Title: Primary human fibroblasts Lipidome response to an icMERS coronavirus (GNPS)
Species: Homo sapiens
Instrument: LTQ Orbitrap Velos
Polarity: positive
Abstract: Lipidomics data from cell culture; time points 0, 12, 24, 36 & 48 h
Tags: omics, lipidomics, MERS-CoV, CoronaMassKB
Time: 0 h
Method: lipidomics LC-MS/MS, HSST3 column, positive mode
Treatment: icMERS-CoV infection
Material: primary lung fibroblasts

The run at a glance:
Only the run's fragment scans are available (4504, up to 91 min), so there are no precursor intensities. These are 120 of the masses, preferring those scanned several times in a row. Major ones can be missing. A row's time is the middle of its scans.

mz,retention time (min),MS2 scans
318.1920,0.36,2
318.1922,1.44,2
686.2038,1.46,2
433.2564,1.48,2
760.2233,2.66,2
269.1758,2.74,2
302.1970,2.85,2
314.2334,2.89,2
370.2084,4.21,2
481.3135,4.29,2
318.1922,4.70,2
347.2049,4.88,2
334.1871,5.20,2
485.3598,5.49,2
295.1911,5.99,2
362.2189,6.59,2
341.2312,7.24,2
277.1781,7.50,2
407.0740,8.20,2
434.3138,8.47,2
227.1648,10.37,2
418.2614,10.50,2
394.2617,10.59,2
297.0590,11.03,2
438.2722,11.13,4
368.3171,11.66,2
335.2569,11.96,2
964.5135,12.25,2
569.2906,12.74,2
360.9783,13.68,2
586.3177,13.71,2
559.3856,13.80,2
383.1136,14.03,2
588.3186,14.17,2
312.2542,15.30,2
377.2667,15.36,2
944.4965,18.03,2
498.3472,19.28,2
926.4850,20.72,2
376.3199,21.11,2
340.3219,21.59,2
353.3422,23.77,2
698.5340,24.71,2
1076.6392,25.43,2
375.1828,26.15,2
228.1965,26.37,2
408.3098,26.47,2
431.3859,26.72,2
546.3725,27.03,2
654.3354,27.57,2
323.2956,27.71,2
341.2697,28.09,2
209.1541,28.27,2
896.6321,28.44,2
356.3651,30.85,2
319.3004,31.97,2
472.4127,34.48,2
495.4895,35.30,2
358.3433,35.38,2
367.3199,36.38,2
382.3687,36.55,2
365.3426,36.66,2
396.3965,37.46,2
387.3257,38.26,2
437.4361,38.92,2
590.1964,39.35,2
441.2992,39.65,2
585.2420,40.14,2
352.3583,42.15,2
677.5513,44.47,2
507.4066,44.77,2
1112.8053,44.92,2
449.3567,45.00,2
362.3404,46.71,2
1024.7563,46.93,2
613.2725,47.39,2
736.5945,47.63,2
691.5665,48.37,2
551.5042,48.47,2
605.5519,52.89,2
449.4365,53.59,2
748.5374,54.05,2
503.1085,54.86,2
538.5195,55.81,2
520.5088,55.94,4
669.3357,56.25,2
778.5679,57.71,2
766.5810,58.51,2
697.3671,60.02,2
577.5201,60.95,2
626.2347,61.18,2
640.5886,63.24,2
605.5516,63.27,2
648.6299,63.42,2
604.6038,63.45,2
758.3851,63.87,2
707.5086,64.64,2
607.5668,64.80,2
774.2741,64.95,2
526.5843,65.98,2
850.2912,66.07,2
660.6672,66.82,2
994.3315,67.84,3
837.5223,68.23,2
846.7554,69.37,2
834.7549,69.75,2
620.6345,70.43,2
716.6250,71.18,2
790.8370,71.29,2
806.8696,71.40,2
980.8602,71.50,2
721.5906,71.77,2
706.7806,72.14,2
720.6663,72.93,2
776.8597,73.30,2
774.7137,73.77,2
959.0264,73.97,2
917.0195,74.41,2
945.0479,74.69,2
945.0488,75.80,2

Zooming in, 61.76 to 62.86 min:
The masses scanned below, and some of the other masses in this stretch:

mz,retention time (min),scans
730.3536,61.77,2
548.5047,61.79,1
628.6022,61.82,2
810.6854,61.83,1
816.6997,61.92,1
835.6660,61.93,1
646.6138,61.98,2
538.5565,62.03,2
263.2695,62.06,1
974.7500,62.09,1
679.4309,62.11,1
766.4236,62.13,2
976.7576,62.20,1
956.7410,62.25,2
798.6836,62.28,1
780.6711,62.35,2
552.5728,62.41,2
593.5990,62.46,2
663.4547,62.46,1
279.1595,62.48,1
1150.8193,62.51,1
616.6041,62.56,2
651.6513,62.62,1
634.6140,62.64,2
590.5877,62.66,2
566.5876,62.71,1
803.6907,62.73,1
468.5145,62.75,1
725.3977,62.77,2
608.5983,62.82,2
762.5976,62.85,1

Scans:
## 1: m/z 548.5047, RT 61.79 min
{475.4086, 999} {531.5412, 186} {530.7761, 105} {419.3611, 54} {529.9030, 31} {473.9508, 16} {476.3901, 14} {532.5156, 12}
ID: Ion formula probably C35H66NO3+. This scan alone may not settle the call. Some main peaks are unassigned, so the spectrum may be mixed.

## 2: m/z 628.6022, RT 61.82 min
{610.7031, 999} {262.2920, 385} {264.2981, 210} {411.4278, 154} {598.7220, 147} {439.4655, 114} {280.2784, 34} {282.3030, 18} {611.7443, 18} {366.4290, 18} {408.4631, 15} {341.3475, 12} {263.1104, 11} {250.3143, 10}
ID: Composition C42H78NO2+; not identified further. This scan alone may not settle the call. Some main peaks are unassigned, so the spectrum may be mixed.

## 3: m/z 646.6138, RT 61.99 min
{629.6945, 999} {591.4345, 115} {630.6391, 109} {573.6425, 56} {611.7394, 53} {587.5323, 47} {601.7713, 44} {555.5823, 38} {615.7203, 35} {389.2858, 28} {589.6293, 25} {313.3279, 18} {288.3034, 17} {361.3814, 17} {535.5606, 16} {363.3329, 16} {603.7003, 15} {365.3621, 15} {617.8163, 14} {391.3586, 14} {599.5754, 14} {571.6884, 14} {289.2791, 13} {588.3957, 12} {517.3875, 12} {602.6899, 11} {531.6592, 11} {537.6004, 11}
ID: Reads as inorganic or metal-containing ion.

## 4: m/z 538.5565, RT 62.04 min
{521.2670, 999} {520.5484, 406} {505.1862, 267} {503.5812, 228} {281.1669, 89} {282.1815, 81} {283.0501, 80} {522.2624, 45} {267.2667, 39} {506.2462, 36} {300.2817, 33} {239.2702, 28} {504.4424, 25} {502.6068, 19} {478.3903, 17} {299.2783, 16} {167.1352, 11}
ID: Ion formula probably C35H72NO2+.

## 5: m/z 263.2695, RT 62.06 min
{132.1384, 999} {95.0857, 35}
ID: Ion formula probably C14H35N2O2+.
Fragment ions:
  m/z 132.1384 C7H18NO+

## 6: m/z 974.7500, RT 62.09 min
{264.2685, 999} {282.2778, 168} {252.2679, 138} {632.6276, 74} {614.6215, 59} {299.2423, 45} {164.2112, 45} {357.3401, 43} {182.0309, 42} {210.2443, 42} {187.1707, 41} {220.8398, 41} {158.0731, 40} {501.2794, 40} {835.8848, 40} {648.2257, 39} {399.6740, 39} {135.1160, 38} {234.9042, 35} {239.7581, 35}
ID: Ion C54H104NO13+, likely [M+H]+ of C54H103NO13; structure open. Class: Sphingolipids. This scan alone may not settle the call.
Possible structures for C54H103NO13 [M+H]+ (probability):
  0.12 CCCCCCCCCCCCCC=CC(O)C(COC1OC(CO)C(O)C(O)C1OC1OC(CO)C(O)C(O)C1O)NC(=O)CCCCCCCCCCCCCCCCCCCCCCC
  0.11 CCCCCCCCCCCCCC=CC(O)C(COC1OC(CO)C(O)C(OC2OC(CO)C(O)C(O)C2O)C1O)NC(=O)CCCCCCCCCCCCCCCCCCCCCCC
  0.77 not listed
Fragment ions:
  m/z 252.2679 C17H34N+
  m/z 264.2685 C18H34N+
  m/z 282.2778 C18H36NO+
  m/z 614.6215 C42H80NO+

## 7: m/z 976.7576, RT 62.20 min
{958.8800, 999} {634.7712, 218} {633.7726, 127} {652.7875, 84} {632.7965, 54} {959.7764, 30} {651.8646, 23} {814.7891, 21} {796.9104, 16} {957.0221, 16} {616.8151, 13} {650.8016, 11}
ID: Ion formula probably C54H104NO13+. The selected precursor is its M+2 isotope peak.

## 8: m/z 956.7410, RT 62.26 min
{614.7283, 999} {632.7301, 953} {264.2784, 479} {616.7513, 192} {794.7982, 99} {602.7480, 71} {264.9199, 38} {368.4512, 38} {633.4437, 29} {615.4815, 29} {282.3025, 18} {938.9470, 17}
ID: Composition C54H102NO12+; not identified further. This scan alone may not settle the call.

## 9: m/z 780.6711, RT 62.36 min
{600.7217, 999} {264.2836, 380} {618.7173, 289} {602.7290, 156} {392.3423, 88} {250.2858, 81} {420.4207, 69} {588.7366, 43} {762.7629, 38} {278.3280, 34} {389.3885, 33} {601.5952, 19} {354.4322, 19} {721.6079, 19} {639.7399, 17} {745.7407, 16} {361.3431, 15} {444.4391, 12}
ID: Composition C47H90NO7+; not identified further. This scan alone may not settle the call. Some main peaks are unassigned, so the spectrum may be mixed.

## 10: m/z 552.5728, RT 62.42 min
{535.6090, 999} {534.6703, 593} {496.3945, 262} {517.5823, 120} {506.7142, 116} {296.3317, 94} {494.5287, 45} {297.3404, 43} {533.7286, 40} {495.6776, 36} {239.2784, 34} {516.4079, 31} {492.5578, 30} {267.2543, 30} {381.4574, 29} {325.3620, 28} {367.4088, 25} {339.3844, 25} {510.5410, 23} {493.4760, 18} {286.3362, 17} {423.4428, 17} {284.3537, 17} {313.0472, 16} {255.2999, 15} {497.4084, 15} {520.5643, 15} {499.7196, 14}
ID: Ion formula probably C36H74NO2+.

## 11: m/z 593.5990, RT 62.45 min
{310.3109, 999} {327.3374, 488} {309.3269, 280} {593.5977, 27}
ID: Ion C38H77N2O2+, likely [M+H]+ of C38H76N2O2; structure open. Class: Fatty Acyls.
Possible structures for C38H76N2O2 [M+H]+ (probability):
  0.55 CCCCCCCCCCCCCCCCCC(=O)NCCNC(=O)CCCCCCCCCCCCCCCCC
  0.45 not listed
Fragment ions:
  m/z 309.3269 C20H41N2+
  m/z 310.3109 C20H40NO+
  m/z 327.3374 C20H43N2O+
  m/z 593.5977 C38H77N2O2+ precursor

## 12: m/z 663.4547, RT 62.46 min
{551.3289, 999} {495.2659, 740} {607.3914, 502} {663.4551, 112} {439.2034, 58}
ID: [M+H]+ of C42H63O4P; probably Tris(2,4-di-tert-butylphenyl)phosphate, CC(C)(C)c1ccc(OP(=O)(Oc2ccc(C(C)(C)C)cc2C(C)(C)C)Oc2ccc(C(C)(C)C)cc2C(C)(C)C)c(C(C)(C)C)c1 or a near isomer. Class: Organic phosphoric acids and derivatives.
Possible structures for C42H63O4P [M+H]+ (probability):
  0.40 Tris(2,4-di-tert-butylphenyl)phosphate, CC(C)(C)c1ccc(OP(=O)(Oc2ccc(C(C)(C)C)cc2C(C)(C)C)Oc2ccc(C(C)(C)C)cc2C(C)(C)C)c(C(C)(C)C)c1
  0.04 tris(3,5-ditert-butylphenyl) phosphate, CC(C)(C)c1cc(OP(=O)(Oc2cc(C(C)(C)C)cc(C(C)(C)C)c2)Oc2cc(C(C)(C)C)cc(C(C)(C)C)c2)cc(C(C)(C)C)c1
  0.56 not listed
Fragment ions:
  m/z 439.2034 C26H32O4P+
  m/z 495.2659 C30H40O4P+
  m/z 551.3289 C34H48O4P+
  m/z 607.3914 C38H56O4P+ (loss of C4H8)
  m/z 663.4551 C42H64O4P+ precursor

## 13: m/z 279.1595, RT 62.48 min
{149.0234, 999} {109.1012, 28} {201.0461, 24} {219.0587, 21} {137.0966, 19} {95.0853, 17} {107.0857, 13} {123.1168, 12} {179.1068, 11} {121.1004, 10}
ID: Tentatively Dibutyl phthalate, CCCCOC(=O)c1ccccc1C(=O)OCCCC or a related isomer (C16H22O4, [M+H]+).
Fragment ions:
  m/z 149.0234 C8H5O3+

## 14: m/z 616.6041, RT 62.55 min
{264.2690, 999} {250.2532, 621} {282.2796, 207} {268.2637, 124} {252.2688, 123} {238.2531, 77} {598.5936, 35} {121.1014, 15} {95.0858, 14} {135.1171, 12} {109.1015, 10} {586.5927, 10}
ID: ceramide; Cer 41:2;O2; C41H79NO3; [M+H-H2O]+. Only the total of carbons and double bonds is known.
Fragment ions:
  m/z 238.2531 C16H32N+
  m/z 250.2532 C17H32N+
  m/z 252.2688 C17H34N+
  m/z 264.2690 C18H34N+
  m/z 268.2637 C17H34NO+
  m/z 282.2796 C18H36NO+

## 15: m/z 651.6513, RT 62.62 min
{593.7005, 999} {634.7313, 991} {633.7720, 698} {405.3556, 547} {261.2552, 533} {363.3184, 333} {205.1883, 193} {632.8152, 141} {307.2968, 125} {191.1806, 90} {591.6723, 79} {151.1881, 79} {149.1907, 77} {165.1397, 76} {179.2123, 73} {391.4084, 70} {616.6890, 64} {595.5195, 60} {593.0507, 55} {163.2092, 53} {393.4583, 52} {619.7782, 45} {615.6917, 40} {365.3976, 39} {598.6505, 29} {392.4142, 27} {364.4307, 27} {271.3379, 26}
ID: Reads as inorganic or metal-containing ion. This scan alone may not settle the call.

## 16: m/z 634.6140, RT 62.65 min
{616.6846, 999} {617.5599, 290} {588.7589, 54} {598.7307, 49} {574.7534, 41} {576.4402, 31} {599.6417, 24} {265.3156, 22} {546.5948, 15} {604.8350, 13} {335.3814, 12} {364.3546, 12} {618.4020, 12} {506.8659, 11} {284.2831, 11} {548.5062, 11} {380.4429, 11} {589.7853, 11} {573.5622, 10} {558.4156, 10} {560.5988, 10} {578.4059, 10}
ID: Composition C41H80NO3+; not identified further. This scan alone may not settle the call. Some main peaks are unassigned, so the spectrum may be mixed.

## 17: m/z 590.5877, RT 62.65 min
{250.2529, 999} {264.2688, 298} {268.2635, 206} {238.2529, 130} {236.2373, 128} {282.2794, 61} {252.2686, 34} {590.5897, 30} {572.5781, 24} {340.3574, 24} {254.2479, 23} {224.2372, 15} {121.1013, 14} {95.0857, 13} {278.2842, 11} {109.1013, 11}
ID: Composition C39H76NO2+; not identified further. Class: Sphingolipids.
Fragment ions:
  m/z 236.2373 C16H30N+
  m/z 238.2529 C16H32N+
  m/z 250.2529 C17H32N+
  m/z 264.2688 C18H34N+
  m/z 268.2635 C17H34NO+
  m/z 282.2794 C18H36NO+
  m/z 590.5897 C39H76NO2+ precursor

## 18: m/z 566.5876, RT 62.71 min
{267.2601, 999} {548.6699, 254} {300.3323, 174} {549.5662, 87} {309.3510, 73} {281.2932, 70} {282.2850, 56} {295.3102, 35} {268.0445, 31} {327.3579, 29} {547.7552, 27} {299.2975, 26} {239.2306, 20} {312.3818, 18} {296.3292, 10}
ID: Ion formula probably C37H76NO2+. This scan alone may not settle the call. Some main peaks are unassigned, so the spectrum may be mixed.

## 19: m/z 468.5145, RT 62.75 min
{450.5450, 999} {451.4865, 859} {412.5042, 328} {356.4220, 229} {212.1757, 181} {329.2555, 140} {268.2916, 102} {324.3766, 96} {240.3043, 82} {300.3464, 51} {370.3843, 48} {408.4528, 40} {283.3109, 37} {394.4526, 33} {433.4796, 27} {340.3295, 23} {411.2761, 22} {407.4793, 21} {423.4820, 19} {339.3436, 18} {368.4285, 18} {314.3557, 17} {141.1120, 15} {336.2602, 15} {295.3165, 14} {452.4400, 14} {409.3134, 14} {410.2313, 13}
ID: Ion formula probably C31H66NO+. Some main peaks are unassigned, so the spectrum may be mixed.

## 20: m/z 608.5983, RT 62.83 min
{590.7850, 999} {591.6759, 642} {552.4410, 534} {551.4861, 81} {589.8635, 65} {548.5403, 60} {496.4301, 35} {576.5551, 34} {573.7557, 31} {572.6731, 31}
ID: Composition C39H78NO3+; not identified further. This scan alone may not settle the call.

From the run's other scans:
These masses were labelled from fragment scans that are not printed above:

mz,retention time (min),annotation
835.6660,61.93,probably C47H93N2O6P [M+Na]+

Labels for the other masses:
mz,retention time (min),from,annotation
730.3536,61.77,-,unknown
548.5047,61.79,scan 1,tentatively C35H66NO3+ (the spectrum may be mixed)
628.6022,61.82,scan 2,probably C42H78NO2+ (the spectrum may be mixed)
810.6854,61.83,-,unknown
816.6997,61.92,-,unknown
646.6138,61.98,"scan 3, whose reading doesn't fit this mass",unknown
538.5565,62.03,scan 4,tentatively C35H72NO2+
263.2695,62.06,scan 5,tentatively C14H35N2O2+
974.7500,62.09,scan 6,probably C54H103NO13 [M+H]+
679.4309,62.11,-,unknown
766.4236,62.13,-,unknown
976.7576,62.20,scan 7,perhaps an isotope peak of C54H104NO13+
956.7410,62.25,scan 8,probably C54H102NO12+
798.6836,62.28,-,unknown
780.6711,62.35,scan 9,probably C47H90NO7+ (the spectrum may be mixed)
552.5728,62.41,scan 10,tentatively C36H74NO2+
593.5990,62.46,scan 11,probably C38H76N2O2 [M+H]+
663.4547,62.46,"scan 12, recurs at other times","likely Tris(2,4-di-tert-butylphenyl)phosphate or an isomer, C42H63O4P [M+H]+, usually a lab contaminant (perhaps background, or a peak's tail)"
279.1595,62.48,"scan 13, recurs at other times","tentatively Dibutyl phthalate or an isomer, C16H22O4 [M+H]+, usually a lab contaminant (perhaps background, or a peak's tail)"
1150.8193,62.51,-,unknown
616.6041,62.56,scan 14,"Cer 41:2;O2, C41H79NO3 [M+H-H2O]+"
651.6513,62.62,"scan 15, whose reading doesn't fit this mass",unknown
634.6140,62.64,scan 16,probably C41H80NO3+ (the spectrum may be mixed)
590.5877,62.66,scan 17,C39H76NO2+
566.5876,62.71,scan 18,tentatively C37H76NO2+ (the spectrum may be mixed)
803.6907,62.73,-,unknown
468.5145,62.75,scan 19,tentatively C31H66NO+ (the spectrum may be mixed)
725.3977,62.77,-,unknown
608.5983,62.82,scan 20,probably C39H78NO3+
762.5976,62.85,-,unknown